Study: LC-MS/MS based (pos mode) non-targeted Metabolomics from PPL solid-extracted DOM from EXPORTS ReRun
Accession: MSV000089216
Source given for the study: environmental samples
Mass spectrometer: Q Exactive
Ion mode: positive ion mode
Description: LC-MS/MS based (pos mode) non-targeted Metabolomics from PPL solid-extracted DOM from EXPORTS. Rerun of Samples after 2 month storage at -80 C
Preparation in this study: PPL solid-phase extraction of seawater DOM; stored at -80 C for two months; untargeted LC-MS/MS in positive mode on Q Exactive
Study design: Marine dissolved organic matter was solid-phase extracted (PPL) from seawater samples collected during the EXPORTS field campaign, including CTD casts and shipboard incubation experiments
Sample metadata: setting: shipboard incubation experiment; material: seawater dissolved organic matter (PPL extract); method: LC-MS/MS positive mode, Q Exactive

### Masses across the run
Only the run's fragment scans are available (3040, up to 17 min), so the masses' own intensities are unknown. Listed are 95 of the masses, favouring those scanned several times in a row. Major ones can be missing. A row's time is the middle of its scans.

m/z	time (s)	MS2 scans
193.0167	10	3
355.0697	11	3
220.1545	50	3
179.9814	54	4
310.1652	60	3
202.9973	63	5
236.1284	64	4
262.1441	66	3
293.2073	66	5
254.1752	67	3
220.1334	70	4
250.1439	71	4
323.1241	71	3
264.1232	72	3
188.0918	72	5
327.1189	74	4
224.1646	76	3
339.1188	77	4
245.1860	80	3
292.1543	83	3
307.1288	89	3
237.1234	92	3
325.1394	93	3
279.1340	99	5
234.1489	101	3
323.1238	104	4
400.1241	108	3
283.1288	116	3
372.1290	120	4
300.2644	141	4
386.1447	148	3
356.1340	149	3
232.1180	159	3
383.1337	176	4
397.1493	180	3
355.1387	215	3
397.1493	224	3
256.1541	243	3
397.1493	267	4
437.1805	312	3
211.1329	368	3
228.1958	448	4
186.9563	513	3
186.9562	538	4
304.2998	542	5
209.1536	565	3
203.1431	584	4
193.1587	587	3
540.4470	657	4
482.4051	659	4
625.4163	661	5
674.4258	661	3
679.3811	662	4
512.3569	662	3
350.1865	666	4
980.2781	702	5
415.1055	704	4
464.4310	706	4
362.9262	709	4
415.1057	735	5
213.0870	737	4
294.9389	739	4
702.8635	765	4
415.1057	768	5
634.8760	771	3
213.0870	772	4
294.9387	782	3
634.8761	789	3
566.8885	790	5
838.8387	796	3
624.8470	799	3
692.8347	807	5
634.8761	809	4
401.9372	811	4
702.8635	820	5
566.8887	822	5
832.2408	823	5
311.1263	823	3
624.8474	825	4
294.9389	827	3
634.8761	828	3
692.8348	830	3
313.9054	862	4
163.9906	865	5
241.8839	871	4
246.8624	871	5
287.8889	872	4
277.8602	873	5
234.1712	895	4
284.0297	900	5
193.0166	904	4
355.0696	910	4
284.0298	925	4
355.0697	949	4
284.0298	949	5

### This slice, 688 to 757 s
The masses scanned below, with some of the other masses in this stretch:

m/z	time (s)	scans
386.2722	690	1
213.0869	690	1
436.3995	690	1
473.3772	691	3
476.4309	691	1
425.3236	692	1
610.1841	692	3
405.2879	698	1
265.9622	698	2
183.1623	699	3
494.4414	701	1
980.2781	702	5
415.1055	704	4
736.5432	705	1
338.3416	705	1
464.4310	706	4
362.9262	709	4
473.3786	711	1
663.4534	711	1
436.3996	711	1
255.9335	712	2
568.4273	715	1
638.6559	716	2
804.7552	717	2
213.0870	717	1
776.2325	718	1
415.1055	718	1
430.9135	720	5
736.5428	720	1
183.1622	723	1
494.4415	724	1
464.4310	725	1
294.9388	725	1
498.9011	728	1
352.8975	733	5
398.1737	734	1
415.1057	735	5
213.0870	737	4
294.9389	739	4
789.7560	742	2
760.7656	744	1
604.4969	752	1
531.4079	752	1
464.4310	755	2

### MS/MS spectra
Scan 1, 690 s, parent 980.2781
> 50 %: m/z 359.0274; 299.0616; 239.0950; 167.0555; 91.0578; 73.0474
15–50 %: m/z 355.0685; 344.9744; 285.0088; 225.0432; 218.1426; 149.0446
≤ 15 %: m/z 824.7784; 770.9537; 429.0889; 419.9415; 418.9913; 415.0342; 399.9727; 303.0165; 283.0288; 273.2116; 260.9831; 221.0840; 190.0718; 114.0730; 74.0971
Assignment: Reads as siloxane background ion.

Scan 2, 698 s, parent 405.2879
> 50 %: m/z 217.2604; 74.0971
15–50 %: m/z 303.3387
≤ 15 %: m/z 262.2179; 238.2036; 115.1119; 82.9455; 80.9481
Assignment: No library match. Formula: undetermined. By mass alone: 115.1119 C7H15O+, 74.0971 C4H12N+.

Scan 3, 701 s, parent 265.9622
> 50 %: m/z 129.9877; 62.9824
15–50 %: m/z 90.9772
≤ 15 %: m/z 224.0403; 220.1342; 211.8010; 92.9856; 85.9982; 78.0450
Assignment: Reads as inorganic or metal-containing ion.

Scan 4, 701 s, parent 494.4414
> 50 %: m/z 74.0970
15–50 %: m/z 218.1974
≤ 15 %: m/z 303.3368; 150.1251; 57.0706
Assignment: Ion formula probably C27H60NO6+. This ion alone may not settle the call.
Assigned peaks:
57.0706 C4H9+
74.0970 C4H12N+

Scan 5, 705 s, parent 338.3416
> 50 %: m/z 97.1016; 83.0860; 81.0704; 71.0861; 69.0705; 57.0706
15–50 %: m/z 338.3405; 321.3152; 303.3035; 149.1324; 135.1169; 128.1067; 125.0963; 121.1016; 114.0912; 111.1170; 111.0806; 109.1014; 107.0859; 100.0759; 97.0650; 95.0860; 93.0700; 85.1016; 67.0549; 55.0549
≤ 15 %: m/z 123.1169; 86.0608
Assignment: Ion C22H44NO+, likely [M+H]+ of C22H43NO; structure open.
Assigned peaks:
55.0549 C4H7+
57.0706 C4H9+
67.0549 C5H7+
69.0705 C5H9+
71.0861 C5H11+
81.0704 C6H9+
83.0860 C6H11+
85.1016 C6H13+
86.0608 C4H8NO+
93.0700 C7H9+
95.0860 C7H11+
97.0650 C6H9O+
97.1016 C7H13+
100.0759 C5H10NO+
107.0859 C8H11+
109.1014 C8H13+
111.0806 C7H11O+
111.1170 C8H15+
114.0912 C6H12NO+
121.1016 C9H13+
123.1169 C9H15+
125.0963 C8H13O+
128.1067 C7H14NO+
135.1169 C10H15+
149.1324 C11H17+
321.3152 C22H41O+ (loss of NH3)
338.3405 precursor

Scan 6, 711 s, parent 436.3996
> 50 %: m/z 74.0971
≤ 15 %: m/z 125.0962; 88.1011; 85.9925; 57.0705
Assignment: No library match. Formula: undetermined. By mass alone: 125.0962 C8H13O+, 74.0971 C4H12N+.

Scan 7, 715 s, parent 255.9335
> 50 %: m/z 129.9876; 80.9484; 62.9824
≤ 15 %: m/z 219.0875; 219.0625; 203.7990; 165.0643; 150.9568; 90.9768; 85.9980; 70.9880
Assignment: Reads as inorganic or metal-containing ion.

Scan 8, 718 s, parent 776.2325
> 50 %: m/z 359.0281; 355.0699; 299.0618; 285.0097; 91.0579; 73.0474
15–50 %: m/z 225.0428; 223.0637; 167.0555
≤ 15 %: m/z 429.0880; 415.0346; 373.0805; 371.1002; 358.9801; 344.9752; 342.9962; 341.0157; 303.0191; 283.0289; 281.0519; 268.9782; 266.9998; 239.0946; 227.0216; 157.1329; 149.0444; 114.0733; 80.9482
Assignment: Reads as siloxane background ion.

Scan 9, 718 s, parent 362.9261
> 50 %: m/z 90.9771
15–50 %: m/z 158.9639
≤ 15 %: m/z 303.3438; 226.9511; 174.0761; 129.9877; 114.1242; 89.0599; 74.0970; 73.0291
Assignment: Reads as salt cluster ion.

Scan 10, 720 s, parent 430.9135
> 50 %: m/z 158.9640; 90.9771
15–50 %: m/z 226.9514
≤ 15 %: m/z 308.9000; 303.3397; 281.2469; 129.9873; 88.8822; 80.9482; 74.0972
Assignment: Reads as salt cluster ion.

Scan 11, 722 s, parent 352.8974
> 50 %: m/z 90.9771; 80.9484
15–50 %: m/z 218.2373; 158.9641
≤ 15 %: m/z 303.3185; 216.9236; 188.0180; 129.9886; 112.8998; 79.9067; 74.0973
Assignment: Reads as inorganic or metal-containing ion.

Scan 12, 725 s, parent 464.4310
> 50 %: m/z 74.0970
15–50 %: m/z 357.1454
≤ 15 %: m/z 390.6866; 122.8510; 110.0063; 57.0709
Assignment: Composition C26H58NO5+; not identified further. This scan alone may not settle the call.
Assigned peaks:
57.0709 C4H9+

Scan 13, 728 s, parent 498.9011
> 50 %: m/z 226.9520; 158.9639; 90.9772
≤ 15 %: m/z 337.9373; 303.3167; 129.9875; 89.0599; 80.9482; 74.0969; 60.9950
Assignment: Reads as salt cluster ion.

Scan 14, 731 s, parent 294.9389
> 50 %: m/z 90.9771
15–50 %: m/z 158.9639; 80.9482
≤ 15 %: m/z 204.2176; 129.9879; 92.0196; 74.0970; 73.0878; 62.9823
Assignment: Reads as salt cluster ion.

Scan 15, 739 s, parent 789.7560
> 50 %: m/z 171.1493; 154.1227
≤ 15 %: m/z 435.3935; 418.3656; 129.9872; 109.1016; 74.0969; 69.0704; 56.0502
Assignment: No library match. Formula: undetermined. By mass alone: 171.1493 C9H19N2O+, 154.1227 C9H16NO+, 109.1016 C8H13+.

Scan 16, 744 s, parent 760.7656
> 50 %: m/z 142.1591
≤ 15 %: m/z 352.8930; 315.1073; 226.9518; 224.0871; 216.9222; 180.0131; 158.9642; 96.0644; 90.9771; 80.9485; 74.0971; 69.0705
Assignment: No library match. Formula: undetermined. By mass alone: 142.1591 C9H20N+, 74.0971 C4H12N+.

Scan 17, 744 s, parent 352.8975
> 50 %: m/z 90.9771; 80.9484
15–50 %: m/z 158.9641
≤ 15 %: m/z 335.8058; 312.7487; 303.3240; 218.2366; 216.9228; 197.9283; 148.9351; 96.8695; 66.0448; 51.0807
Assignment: Reads as inorganic or metal-containing ion.

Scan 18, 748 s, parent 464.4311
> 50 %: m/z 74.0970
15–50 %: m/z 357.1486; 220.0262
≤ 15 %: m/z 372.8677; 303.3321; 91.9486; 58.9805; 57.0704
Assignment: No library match. Formula: undetermined. By mass alone: 74.0970 C4H12N+, 57.0704 C4H9+.

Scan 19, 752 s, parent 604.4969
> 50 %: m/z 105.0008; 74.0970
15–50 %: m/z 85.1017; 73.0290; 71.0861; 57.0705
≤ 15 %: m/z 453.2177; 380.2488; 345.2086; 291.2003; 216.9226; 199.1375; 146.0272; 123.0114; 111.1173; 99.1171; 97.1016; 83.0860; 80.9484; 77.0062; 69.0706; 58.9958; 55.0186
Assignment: Ion formula probably C34H70NO5S+.
Assigned peaks:
57.0705 C4H9+
69.0706 C5H9+
71.0861 C5H11+
73.0290 C3H5O2+
77.0062 C2H5OS+
83.0860 C6H11+
85.1017 C6H13+
97.1016 C7H13+
105.0008 C3H5O2S+
111.1173 C8H15+
123.0114 C3H7O3S+

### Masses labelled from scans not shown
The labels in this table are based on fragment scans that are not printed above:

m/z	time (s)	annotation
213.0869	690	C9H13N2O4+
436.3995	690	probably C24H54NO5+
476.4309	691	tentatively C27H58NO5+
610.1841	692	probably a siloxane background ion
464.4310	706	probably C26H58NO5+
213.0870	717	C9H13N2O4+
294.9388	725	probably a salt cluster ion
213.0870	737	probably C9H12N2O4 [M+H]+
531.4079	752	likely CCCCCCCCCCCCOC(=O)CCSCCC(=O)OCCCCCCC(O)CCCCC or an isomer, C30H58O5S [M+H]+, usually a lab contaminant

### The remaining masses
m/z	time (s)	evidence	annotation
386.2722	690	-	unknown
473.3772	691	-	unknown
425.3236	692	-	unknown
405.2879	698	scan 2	unknown
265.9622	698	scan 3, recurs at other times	probably an inorganic or metal-containing ion (perhaps background, or a peak's tail)
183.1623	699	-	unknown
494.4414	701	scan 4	tentatively C27H60NO6+
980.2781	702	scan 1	probably a siloxane background ion
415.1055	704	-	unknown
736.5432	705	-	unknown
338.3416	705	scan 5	probably C22H43NO [M+H]+
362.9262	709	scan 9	probably a salt cluster ion
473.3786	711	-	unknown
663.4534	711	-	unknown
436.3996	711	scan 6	unknown
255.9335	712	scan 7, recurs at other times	probably an inorganic or metal-containing ion (perhaps background, or a peak's tail)
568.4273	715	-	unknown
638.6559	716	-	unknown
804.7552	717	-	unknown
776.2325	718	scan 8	probably a siloxane background ion
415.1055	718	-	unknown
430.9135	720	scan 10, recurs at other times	probably a salt cluster ion (perhaps background, or a peak's tail)
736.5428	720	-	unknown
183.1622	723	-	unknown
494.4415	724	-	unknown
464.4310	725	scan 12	probably C26H58NO5+
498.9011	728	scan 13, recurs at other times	probably a salt cluster ion (perhaps background, or a peak's tail)
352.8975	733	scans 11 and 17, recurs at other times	probably an inorganic or metal-containing ion (perhaps background, or a peak's tail)
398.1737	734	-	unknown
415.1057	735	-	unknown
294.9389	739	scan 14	probably a salt cluster ion
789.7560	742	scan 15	unknown
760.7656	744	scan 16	unknown
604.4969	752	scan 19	tentatively C34H70NO5S+
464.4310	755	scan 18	unknown